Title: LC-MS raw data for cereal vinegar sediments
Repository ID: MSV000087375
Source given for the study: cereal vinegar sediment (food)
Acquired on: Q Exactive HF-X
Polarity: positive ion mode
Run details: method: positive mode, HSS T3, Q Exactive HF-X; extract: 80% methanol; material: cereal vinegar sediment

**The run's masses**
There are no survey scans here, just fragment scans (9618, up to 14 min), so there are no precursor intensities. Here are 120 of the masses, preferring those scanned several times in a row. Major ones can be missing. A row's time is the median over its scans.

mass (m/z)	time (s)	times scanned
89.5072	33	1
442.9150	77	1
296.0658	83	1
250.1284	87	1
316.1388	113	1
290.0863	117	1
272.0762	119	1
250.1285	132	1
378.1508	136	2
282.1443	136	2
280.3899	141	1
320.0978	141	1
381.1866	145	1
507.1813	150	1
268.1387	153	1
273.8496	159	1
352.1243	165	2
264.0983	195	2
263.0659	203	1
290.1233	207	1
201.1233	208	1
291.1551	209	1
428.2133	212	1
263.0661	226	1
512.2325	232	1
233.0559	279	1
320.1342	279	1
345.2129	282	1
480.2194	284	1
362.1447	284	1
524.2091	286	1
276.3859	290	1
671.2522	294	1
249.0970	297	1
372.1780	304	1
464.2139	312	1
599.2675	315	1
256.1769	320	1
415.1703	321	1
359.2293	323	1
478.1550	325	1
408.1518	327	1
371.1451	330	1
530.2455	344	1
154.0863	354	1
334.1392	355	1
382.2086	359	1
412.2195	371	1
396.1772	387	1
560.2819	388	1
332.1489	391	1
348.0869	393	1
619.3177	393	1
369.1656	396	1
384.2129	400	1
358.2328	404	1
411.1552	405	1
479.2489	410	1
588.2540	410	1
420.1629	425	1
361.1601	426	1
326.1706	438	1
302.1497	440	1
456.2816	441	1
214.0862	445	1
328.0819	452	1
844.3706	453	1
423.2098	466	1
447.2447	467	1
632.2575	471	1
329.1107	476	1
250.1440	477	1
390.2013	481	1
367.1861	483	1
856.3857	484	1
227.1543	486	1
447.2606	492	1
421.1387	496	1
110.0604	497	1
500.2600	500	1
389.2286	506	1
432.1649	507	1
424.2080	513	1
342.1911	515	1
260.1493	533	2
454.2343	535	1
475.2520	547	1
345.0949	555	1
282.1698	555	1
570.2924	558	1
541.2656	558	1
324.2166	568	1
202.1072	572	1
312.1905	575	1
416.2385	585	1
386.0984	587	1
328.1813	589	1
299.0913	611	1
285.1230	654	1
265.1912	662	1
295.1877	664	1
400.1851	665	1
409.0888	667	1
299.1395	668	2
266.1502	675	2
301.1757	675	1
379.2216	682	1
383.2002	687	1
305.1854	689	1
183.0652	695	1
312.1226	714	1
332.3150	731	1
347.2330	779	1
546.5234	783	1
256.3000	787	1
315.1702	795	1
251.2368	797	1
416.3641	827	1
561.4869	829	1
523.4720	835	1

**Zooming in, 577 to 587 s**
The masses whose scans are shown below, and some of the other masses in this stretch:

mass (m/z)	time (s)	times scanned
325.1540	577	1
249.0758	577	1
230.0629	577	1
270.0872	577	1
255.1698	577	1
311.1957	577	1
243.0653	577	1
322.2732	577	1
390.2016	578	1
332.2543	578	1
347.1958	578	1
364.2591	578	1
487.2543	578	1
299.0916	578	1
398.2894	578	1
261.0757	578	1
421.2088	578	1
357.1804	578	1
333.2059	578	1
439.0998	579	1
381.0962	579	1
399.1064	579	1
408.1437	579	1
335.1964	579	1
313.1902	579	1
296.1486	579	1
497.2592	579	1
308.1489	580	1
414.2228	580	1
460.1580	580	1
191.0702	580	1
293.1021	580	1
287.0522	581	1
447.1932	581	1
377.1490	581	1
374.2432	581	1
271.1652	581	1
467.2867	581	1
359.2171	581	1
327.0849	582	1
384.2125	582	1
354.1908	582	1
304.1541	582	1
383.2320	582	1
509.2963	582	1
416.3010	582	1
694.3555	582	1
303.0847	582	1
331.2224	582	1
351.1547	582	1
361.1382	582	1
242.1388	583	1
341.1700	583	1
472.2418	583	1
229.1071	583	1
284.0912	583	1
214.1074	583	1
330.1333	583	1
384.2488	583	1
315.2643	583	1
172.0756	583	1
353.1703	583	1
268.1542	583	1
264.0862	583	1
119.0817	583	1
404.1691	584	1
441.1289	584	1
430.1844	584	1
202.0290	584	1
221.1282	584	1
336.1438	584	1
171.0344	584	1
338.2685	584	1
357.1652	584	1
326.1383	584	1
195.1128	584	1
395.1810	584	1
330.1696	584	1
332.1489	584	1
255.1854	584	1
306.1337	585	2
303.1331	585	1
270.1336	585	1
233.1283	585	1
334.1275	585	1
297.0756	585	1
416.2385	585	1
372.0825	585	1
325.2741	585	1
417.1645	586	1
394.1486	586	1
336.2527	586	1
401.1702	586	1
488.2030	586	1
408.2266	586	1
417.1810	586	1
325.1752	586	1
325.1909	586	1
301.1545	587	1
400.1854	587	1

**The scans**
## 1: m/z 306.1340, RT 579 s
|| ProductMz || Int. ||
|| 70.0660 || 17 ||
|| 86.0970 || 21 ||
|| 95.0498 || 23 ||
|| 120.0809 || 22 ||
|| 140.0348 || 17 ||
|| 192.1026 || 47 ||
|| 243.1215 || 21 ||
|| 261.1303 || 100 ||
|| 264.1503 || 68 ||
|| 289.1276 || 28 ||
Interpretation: Ion formula probably C16H20NO5+. A better scan would help confirm this. (p = 0.80).
Annotated peaks:
  m/z 192.1026 C11H14NO2+
  m/z 140.0348 C6H6NO3+
  m/z 120.0809 C8H10N+
  m/z 95.0498 C6H7O+
  m/z 86.0970 C5H12N+
  m/z 70.0660 C4H8N+

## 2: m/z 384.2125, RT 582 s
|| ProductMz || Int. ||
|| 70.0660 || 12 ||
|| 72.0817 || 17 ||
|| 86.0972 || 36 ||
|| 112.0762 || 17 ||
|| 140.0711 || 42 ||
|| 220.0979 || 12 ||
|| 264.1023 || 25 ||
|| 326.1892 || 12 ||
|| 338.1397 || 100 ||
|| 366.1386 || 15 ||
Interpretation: By mass alone: 140.0711 C7H10NO2+, 112.0762 C6H10NO+, 86.0972 C5H12N+, 72.0817 C4H10N+, 70.0660 C4H8N+. No formula scored well. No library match.

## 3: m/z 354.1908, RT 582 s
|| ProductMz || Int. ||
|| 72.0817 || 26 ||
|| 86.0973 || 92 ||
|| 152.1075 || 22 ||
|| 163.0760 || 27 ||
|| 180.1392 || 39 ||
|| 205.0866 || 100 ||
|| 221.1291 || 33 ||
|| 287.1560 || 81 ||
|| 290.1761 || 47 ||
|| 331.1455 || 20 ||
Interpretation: C18H28NO6+; most likely C18H27NO6 as [M+H]+. No structure assigned. (p = 0.96). Likely class: Carboxylic acids and derivatives.
Annotated peaks:
  m/z 290.1761 C17H24NO3+
  m/z 205.0866 C12H13O3+
  m/z 180.1392 C11H18NO+
  m/z 163.0760 C10H11O2+
  m/z 152.1075 C9H14NO+
  m/z 86.0973 C5H12N+
  m/z 72.0817 C4H10N+

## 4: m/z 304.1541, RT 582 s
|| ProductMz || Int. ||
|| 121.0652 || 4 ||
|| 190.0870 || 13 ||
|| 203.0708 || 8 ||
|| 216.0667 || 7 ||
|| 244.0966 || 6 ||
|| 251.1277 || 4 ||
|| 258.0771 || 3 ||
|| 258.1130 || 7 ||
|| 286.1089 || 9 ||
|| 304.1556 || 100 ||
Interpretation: Ion formula probably C17H22NO4+. (p = 0.90).
Annotated peaks:
  m/z 304.1556 precursor
  m/z 258.1130 C15H16NO3+
  m/z 216.0667 C12H10NO3+
  m/z 203.0708 C12H11O3+
  m/z 190.0870 C11H12NO2+
  m/z 121.0652 C8H9O+

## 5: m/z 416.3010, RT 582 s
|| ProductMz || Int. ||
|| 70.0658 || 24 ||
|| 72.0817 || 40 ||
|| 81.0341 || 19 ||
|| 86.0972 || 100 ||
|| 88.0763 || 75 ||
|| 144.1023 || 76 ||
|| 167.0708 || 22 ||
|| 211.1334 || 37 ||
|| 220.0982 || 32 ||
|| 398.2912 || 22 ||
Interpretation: C22H42NO6+; most likely C22H41NO6 as [M+H]+. No structure assigned. (p = 0.83).
Annotated peaks:
  m/z 398.2912 C22H40NO5+
  m/z 220.0982 C12H14NO3+
  m/z 211.1334 C12H19O3+
  m/z 167.0708 C9H11O3+
  m/z 144.1023 C7H14NO2+
  m/z 88.0763 C4H10NO+
  m/z 86.0972 C5H12N+
  m/z 81.0341 C5H5O+
  m/z 72.0817 C4H10N+
  m/z 70.0658 C4H8N+

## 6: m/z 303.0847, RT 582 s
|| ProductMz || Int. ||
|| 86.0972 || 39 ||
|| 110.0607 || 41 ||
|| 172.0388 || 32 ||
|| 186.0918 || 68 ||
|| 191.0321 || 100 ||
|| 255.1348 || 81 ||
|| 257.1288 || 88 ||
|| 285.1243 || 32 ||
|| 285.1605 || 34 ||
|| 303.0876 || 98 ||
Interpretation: By mass alone: 110.0607 C6H8NO+, 86.0972 C5H12N+. No formula scored well. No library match.

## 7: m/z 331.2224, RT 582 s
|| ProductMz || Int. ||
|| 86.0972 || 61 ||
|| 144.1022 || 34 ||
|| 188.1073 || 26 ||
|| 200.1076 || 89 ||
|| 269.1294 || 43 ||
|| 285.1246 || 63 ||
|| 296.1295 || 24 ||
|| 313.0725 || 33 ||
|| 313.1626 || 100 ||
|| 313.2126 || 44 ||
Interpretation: Losses from the precursor: H2O to 313.2126. By mass alone: 144.1022 C7H14NO2+, 86.0972 C5H12N+. No formula scored well. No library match.

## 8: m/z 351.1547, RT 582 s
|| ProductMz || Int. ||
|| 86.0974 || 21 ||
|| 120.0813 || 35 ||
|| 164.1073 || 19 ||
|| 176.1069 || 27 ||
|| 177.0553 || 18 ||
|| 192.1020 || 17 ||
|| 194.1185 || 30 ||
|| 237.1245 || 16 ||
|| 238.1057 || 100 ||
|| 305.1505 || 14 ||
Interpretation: Ion formula probably C17H23N2O6+. A better scan would help confirm this. (p = 0.74).
Annotated peaks:
  m/z 305.1505 C16H21N2O4+
  m/z 237.1245 C12H17N2O3+
  m/z 194.1185 C11H16NO2+
  m/z 192.1020 C11H14NO2+
  m/z 177.0553 C10H9O3+
  m/z 176.1069 C11H14NO+
  m/z 164.1073 C10H14NO+
  m/z 120.0813 C8H10N+
  m/z 86.0974 C5H12N+

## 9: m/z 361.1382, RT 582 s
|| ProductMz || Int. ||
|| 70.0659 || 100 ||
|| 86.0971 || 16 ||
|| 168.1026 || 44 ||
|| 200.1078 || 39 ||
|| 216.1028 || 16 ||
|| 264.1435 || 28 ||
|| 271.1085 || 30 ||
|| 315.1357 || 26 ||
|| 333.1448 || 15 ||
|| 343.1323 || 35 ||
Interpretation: Ion formula probably C18H21N2O6+. (p = 0.68).
Annotated peaks:
  m/z 333.1448 C17H21N2O5+
  m/z 315.1357 C17H19N2O4+
  m/z 271.1085 C15H15N2O3+
  m/z 216.1028 C13H14NO2+
  m/z 200.1078 C13H14NO+
  m/z 168.1026 C9H14NO2+
  m/z 86.0971 C5H12N+
  m/z 70.0659 C4H8N+

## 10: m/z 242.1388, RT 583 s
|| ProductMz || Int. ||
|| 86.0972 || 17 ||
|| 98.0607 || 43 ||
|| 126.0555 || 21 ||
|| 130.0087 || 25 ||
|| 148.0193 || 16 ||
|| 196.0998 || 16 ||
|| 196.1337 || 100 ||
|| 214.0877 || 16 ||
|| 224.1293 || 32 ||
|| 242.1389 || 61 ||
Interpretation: C12H20NO4+; most likely C12H19NO4 as [M+H]+. No structure assigned. (p = 0.84).
Annotated peaks:
  m/z 242.1389 precursor
  m/z 224.1293 C12H18NO3+
  m/z 196.1337 C11H18NO2+
  m/z 126.0555 C6H8NO2+
  m/z 98.0607 C5H8NO+
  m/z 86.0972 C5H12N+

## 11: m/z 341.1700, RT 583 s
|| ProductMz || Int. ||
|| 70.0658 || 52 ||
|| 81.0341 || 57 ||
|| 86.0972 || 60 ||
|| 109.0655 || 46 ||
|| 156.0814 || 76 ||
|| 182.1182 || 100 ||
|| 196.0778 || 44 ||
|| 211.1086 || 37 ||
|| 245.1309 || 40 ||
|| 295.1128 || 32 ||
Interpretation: By mass alone: 156.0814 C11H10N+, 109.0655 C7H9O+, 86.0972 C5H12N+, 81.0341 C5H5O+, 70.0658 C4H8N+. Tentative formulas, best first: C16H25N2O6+, score 0.19. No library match.

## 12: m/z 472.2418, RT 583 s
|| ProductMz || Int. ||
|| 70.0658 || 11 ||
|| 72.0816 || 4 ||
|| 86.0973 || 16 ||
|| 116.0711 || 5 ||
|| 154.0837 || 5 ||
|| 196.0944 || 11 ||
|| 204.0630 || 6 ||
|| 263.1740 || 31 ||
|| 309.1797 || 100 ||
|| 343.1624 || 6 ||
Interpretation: By mass alone: 86.0973 C5H12N+, 70.0658 C4H8N+. No formula scored well. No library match.

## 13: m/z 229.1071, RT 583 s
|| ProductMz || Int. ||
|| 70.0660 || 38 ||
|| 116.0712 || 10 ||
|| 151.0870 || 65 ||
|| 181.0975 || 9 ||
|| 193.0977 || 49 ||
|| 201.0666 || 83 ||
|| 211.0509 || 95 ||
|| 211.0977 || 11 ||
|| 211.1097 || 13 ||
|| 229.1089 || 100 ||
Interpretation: Losses from the precursor: H2O to 211.0977. By mass alone: 151.0870 C8H11N2O+, 70.0660 C4H8N+. No formula scored well. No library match.

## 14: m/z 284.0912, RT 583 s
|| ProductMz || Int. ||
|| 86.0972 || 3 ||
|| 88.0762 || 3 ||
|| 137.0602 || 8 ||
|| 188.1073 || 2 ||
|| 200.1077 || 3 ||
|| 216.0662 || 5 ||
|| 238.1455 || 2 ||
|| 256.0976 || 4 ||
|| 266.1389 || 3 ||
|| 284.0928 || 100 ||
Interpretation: Ion formula probably C16H14NO4+. (p = 0.72).
Annotated peaks:
  m/z 284.0928 precursor
  m/z 256.0976 C15H14NO3+
  m/z 216.0662 C12H10NO3+
  m/z 200.1077 C13H14NO+
  m/z 137.0602 C8H9O2+

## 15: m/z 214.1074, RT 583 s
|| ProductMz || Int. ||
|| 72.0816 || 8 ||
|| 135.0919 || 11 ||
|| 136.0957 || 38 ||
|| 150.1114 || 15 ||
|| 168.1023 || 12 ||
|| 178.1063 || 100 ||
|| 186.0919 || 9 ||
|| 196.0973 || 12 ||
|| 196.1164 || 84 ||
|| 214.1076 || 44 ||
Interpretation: Ion formula probably C10H16NO4+.

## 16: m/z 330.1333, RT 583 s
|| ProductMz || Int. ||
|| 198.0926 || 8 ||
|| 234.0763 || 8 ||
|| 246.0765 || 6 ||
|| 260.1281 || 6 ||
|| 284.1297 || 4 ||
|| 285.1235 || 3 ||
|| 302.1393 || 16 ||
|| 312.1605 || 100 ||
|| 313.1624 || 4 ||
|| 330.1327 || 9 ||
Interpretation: Composition C18H20NO5+; not identified further. A better scan would help confirm this. Some main peaks are unassigned, so the spectrum may be mixed.

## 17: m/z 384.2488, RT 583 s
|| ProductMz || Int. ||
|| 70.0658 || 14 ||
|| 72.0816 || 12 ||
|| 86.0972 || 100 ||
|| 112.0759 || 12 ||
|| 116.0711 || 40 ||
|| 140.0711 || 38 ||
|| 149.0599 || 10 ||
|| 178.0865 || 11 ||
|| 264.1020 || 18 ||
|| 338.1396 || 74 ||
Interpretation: By mass alone: 140.0711 C7H10NO2+, 116.0711 C5H10NO2+, 112.0759 C6H10NO+, 86.0972 C5H12N+, 72.0816 C4H10N+, 70.0658 C4H8N+. No formula scored well. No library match.

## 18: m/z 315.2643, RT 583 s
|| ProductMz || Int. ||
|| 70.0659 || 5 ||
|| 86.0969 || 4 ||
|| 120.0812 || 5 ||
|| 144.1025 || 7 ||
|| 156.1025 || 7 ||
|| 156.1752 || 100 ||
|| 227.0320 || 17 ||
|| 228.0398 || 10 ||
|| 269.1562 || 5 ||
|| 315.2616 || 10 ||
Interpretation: C17H35N2O3+; most likely C17H34N2O3 as [M+H]+. No structure assigned. (p = 0.97). Likely class: Carboxylic acids and derivatives.
Annotated peaks:
  m/z 156.1752 C10H22N+
  m/z 156.1025 C8H14NO2+
  m/z 144.1025 C7H14NO2+
  m/z 120.0812 C8H10N+
  m/z 86.0969 C5H12N+
  m/z 70.0659 C4H8N+

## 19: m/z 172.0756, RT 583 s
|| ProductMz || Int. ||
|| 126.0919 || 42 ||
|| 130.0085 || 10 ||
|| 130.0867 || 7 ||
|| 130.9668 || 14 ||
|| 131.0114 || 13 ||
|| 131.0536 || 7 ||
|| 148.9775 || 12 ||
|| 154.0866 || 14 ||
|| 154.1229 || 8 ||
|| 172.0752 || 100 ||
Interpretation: Ion formula probably C11H10NO+. This spectrum alone may not be enough to confirm it.

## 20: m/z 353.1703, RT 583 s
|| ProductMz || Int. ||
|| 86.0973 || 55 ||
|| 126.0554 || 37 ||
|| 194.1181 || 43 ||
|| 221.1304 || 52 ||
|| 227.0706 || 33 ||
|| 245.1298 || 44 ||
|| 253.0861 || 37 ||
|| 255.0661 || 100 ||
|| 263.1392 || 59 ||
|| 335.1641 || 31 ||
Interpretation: By mass alone: 126.0554 C6H8NO2+, 86.0973 C5H12N+. No formula scored well. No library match.

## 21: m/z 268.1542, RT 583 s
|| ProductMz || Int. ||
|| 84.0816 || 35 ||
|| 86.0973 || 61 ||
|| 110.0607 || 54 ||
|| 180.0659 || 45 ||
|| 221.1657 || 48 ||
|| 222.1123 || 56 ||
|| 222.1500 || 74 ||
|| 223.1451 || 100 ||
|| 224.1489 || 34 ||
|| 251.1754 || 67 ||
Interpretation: Losses from the precursor: CH2O2 to 222.1500, C2H6O to 222.1123. By mass alone: 110.0607 C6H8NO+, 86.0973 C5H12N+, 84.0816 C5H10N+. No formula scored well. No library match.

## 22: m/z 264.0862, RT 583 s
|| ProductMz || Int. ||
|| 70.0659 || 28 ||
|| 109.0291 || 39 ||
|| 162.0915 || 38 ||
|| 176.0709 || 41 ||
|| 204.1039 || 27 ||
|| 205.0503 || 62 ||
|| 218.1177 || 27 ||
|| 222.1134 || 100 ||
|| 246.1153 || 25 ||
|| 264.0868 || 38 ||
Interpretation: Ion formula probably C13H14NO5+. Another ion of the same compound would help confirm this. (p = 0.75).
Annotated peaks:
  m/z 264.0868 precursor
  m/z 205.0503 C11H9O4+
  m/z 176.0709 C10H10NO2+
  m/z 162.0915 C10H12NO+
  m/z 109.0291 C6H5O2+
  m/z 70.0659 C4H8N+

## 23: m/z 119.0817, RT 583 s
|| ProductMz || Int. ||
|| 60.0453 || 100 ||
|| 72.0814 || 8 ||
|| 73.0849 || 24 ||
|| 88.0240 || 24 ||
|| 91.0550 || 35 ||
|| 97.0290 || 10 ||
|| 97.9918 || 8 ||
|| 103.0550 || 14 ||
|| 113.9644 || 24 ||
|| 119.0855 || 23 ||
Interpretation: Ion formula probably C4H11N2O2+. This spectrum alone may not be enough to confirm it.

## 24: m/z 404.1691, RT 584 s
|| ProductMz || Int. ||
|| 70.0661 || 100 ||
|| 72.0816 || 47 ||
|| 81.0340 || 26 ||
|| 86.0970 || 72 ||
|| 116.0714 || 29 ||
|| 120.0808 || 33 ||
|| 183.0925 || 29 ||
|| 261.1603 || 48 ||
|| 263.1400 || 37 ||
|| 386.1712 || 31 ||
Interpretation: By mass alone: 120.0808 C8H10N+, 116.0714 C5H10NO2+, 86.0970 C5H12N+, 81.0340 C5H5O+, 72.0816 C4H10N+, 70.0661 C4H8N+. No formula scored well. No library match.

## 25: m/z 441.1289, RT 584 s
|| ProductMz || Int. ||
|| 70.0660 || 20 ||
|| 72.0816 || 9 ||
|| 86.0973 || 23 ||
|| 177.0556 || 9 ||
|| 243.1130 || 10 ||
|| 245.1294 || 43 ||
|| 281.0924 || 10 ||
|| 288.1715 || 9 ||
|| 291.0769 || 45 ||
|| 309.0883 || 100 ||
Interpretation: C22H21N2O8+; most likely C22H20N2O8 as [M+H]+. No structure assigned. (p = 0.73).
Annotated peaks:
  m/z 309.0883 C17H13N2O4+
  m/z 291.0769 C17H11N2O3+
  m/z 281.0924 C16H13N2O3+
  m/z 245.1294 C14H17N2O2+
  m/z 243.1130 C14H15N2O2+
  m/z 177.0556 C10H9O3+
  m/z 86.0973 C5H12N+
  m/z 72.0816 C4H10N+
  m/z 70.0660 C4H8N+

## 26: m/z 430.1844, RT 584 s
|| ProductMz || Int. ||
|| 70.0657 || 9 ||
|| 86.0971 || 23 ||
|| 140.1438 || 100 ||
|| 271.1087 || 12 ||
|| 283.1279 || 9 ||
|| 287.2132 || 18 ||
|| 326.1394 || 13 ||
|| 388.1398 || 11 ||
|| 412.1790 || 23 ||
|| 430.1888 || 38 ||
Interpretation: Losses from the precursor: C3H6 to 388.1398. By mass alone: 140.1438 C9H18N+, 86.0971 C5H12N+, 70.0657 C4H8N+. No formula scored well. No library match.

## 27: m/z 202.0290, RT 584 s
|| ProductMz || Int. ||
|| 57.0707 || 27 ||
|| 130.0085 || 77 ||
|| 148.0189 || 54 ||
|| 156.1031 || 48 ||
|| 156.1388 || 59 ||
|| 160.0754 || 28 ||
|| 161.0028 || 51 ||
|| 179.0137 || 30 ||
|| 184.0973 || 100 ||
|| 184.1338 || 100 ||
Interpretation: No formula scored well. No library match.

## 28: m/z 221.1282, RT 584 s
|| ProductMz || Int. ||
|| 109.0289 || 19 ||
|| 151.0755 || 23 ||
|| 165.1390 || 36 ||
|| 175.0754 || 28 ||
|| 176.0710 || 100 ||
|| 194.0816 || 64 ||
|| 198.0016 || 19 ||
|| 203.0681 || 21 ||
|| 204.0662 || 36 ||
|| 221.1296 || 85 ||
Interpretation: Composition C12H17N2O2+; not identified further.

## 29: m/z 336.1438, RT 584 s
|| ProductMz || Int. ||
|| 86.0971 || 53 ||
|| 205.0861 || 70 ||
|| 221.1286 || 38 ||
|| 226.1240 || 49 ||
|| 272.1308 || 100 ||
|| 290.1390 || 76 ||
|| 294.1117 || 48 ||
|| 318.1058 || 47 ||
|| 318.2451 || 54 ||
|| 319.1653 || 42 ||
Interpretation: C17H22NO6+; most likely C17H21NO6 as [M+H]+. No structure assigned. (p = 0.92).
Annotated peaks:
  m/z 294.1117 C15H18O6+•
  m/z 290.1390 C16H20NO4+
  m/z 226.1240 C15H16NO+
  m/z 205.0861 C12H13O3+
  m/z 86.0971 C5H12N+

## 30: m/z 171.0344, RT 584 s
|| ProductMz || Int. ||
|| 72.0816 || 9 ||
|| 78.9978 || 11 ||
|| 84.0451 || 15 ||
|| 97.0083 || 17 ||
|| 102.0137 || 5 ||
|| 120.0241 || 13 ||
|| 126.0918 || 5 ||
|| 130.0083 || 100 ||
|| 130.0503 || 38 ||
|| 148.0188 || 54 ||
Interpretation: By mass alone: 84.0451 C4H6NO+. No formula scored well. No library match.

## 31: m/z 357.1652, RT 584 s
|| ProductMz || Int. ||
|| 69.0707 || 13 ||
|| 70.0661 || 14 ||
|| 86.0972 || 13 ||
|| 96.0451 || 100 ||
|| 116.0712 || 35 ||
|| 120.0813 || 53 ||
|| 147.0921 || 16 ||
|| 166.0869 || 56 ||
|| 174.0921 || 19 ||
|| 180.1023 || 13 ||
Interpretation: Tentative formulas, best first: C16H25N2O7+, score 0.69. Top candidate: [M+H]+ of C16H24N2O7. Under C16H25N2O7+: fragments: 180.1023 C10H14NO2+, 174.0921 C11H12NO+, 166.0869 C9H12NO2+, 147.0921 C9H11N2+, 120.0813 C8H10N+, 116.0712 C5H10NO2+, 96.0451 C5H6NO+, 86.0972 C5H12N+, 70.0661 C4H8N+, 69.0707 C5H9+. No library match.

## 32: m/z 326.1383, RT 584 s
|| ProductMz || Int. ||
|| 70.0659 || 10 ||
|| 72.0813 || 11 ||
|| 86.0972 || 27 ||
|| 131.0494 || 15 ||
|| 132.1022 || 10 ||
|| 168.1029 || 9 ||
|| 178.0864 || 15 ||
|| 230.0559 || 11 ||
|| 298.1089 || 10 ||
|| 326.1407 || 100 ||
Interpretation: C19H20NO4+; most likely C19H19NO4 as [M+H]+. No structure assigned. (p = 0.73).
Annotated peaks:
  m/z 326.1407 precursor
  m/z 298.1089 C17H16NO4+
  m/z 178.0864 C10H12NO2+
  m/z 168.1029 C9H14NO2+
  m/z 131.0494 C9H7O+
  m/z 86.0972 C5H12N+
  m/z 72.0813 C4H10N+
  m/z 70.0659 C4H8N+

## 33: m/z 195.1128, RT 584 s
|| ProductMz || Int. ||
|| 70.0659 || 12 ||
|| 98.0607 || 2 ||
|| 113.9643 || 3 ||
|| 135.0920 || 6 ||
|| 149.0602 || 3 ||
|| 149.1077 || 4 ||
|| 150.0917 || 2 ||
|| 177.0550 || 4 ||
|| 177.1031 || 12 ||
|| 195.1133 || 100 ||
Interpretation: Composition C10H15N2O2+; not identified further. (p = 0.99).
Annotated peaks:
  m/z 195.1133 precursor
  m/z 177.1031 C10H13N2O+
  m/z 150.0917 C9H12NO+
  m/z 149.1077 C9H13N2+
  m/z 149.0602 C9H9O2+
  m/z 135.0920 C8H11N2+
  m/z 98.0607 C5H8NO+
  m/z 70.0659 C4H8N+

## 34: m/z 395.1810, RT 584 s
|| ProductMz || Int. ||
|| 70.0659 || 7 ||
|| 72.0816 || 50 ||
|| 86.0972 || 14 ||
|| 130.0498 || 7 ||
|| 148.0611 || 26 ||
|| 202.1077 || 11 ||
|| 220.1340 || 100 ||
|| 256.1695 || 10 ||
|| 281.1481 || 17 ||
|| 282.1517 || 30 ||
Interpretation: By mass alone: 148.0611 C5H10NO4+, 86.0972 C5H12N+, 72.0816 C4H10N+, 70.0659 C4H8N+. Tentative formulas, best first: C19H27N2O7+, score 0.38. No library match.

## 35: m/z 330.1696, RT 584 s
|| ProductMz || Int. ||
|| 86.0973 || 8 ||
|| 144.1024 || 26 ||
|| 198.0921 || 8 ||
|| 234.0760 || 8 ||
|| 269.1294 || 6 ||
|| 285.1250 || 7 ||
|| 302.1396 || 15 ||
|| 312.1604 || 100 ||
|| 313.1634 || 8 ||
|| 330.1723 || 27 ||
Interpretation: C19H24NO4+; most likely C19H23NO4 as [M+H]+. No structure assigned. (p = 0.84).
Annotated peaks:
  m/z 330.1723 precursor
  m/z 312.1604 C19H22NO3+
  m/z 302.1396 C17H20NO4+
  m/z 198.0921 C13H12NO+
  m/z 144.1024 C7H14NO2+
  m/z 86.0973 C5H12N+

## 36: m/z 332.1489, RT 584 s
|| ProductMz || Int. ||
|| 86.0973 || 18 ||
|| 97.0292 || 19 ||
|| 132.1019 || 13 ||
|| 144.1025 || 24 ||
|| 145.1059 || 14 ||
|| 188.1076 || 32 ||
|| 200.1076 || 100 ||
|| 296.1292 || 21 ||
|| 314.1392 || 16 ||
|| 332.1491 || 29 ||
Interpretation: Composition C18H22NO5+; not identified further. (p = 1.00).
Annotated peaks:
  m/z 332.1491 precursor
  m/z 314.1392 C18H20NO4+
  m/z 296.1292 C18H18NO3+
  m/z 200.1076 C13H14NO+
  m/z 188.1076 C12H14NO+
  m/z 144.1025 C7H14NO2+
  m/z 132.1019 C6H14NO2+
  m/z 97.0292 C5H5O2+
  m/z 86.0973 C5H12N+

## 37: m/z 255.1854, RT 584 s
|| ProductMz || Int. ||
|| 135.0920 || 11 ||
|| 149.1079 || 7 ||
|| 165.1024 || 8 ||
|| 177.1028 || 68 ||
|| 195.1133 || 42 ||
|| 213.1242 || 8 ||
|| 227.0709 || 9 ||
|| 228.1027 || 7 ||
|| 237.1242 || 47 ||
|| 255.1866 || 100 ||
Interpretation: By mass alone: 149.1079 C9H13N2+, 135.0920 C8H11N2+. No formula scored well. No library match.

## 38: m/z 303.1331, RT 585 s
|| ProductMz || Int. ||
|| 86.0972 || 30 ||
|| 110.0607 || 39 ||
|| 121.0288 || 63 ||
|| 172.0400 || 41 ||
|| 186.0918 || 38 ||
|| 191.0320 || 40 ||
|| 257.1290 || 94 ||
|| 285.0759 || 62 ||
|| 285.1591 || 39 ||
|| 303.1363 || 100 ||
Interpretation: C16H19N2O4+; most likely C16H18N2O4 as [M+H]+. No structure assigned. (p = 0.72).
Annotated peaks:
  m/z 303.1363 precursor
  m/z 257.1290 C15H17N2O2+
  m/z 186.0918 C12H12NO+
  m/z 172.0400 C10H6NO2+
  m/z 121.0288 C7H5O2+
  m/z 110.0607 C6H8NO+
  m/z 86.0972 C5H12N+

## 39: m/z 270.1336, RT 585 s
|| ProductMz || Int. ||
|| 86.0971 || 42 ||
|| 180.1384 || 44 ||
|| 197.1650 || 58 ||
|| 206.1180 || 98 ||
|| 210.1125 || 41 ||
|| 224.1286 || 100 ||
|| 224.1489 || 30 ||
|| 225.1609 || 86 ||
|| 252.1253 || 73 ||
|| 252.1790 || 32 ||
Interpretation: C13H20NO5+; most likely C13H19NO5 as [M+H]+. No structure assigned.

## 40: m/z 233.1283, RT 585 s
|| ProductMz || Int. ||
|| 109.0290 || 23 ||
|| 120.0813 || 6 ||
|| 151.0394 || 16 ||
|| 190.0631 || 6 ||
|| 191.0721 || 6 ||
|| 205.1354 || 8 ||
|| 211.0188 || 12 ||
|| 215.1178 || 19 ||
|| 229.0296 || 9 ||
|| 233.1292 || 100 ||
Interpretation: Composition C13H17N2O2+; not identified further. Possibly formed in the source. (p = 0.93).
Annotated peaks:
  m/z 233.1292 precursor
  m/z 205.1354 C12H17N2O+
  m/z 120.0813 C8H10N+
  m/z 109.0290 C6H5O2+

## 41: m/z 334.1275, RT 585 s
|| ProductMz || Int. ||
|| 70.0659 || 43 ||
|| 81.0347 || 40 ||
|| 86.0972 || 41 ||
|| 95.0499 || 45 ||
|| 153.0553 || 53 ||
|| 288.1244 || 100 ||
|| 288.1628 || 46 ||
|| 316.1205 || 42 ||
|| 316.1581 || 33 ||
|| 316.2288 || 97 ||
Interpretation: Ion formula probably C17H20NO6+. (p = 0.56).
Annotated peaks:
  m/z 316.1205 C17H18NO5+
  m/z 288.1244 C16H18NO4+
  m/z 153.0553 C8H9O3+
  m/z 95.0499 C6H7O+
  m/z 86.0972 C5H12N+
  m/z 81.0347 C5H5O+
  m/z 70.0659 C4H8N+

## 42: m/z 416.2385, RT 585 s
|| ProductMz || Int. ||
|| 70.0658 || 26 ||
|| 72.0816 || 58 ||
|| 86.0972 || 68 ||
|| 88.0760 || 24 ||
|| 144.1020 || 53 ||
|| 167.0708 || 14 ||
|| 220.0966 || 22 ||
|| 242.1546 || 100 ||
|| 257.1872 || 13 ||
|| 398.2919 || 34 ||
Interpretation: By mass alone: 88.0760 C4H10NO+, 86.0972 C5H12N+, 72.0816 C4H10N+, 70.0658 C4H8N+. Tentative formulas, best first: C19H34N3O7+, score 0.26. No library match.

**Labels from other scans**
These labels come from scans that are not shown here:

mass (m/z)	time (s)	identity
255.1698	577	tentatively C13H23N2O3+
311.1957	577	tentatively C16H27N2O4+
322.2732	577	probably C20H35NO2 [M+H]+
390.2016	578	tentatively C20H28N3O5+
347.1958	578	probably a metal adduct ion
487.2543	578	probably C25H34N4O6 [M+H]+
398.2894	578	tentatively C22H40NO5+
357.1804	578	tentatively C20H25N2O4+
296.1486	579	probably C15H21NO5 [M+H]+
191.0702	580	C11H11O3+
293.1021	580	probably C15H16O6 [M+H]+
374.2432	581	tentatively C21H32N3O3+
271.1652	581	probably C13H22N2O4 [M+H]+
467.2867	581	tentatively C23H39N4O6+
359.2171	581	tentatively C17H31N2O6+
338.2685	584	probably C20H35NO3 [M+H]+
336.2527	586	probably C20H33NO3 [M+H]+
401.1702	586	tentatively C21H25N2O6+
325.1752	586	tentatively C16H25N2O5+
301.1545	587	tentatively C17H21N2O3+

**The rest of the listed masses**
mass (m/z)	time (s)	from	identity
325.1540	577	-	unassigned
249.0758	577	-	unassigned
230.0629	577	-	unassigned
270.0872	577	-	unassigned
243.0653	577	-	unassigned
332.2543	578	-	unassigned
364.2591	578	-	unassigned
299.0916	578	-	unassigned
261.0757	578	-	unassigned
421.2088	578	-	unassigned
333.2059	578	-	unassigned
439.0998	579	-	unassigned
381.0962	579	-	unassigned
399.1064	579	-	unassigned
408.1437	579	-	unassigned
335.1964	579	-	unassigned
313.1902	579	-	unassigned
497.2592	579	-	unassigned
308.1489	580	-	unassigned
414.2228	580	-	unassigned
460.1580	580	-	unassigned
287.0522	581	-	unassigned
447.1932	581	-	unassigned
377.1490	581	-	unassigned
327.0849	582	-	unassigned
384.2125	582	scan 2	unassigned
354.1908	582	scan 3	probably C18H27NO6 [M+H]+
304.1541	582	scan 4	tentatively C17H22NO4+
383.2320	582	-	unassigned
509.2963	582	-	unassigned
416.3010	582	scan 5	probably C22H41NO6 [M+H]+
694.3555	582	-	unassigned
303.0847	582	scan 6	unassigned
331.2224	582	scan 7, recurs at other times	unassigned (perhaps background, or a peak's tail)
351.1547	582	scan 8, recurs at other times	tentatively C17H23N2O6+ (perhaps background, or a peak's tail)
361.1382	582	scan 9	tentatively C18H21N2O6+
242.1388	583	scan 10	probably C12H19NO4 [M+H]+
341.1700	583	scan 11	unassigned
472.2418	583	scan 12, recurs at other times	unassigned (perhaps background, or a peak's tail)
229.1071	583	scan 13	unassigned
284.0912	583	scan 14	tentatively C16H14NO4+
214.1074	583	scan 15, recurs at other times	tentatively C10H16NO4+ (perhaps background, or a peak's tail)
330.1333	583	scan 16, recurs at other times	probably C18H20NO5+ (the spectrum may be mixed) (perhaps background, or a peak's tail)
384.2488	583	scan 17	unassigned
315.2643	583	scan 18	probably C17H34N2O3 [M+H]+
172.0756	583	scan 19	tentatively C11H10NO+
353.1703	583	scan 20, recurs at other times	unassigned (perhaps background, or a peak's tail)
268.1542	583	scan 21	unassigned
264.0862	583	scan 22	tentatively C13H14NO5+
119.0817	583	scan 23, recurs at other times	tentatively C4H11N2O2+ (perhaps background, or a peak's tail)
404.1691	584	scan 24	unassigned
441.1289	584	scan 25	probably C22H20N2O8 [M+H]+
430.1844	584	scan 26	unassigned
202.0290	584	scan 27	unassigned
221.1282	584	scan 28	probably C12H17N2O2+
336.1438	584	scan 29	probably C17H21NO6 [M+H]+
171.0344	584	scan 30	unassigned
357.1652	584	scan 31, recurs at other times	unassigned (perhaps background, or a peak's tail)
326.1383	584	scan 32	probably C19H19NO4 [M+H]+
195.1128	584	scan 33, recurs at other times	C10H15N2O2+ (perhaps background, or a peak's tail)
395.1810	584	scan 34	unassigned
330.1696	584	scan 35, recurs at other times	probably C19H23NO4 [M+H]+ (perhaps background, or a peak's tail)
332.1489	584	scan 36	C18H22NO5+
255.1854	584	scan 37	unassigned
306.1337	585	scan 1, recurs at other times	tentatively C16H20NO5+ (perhaps background, or a peak's tail)
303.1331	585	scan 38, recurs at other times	probably C16H18N2O4 [M+H]+ (perhaps background, or a peak's tail)
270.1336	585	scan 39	probably C13H19NO5 [M+H]+
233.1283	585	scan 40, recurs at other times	C13H17N2O2+ (perhaps background, or a peak's tail)
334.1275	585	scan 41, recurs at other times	tentatively C17H20NO6+ (perhaps background, or a peak's tail)
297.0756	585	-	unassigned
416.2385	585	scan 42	unassigned
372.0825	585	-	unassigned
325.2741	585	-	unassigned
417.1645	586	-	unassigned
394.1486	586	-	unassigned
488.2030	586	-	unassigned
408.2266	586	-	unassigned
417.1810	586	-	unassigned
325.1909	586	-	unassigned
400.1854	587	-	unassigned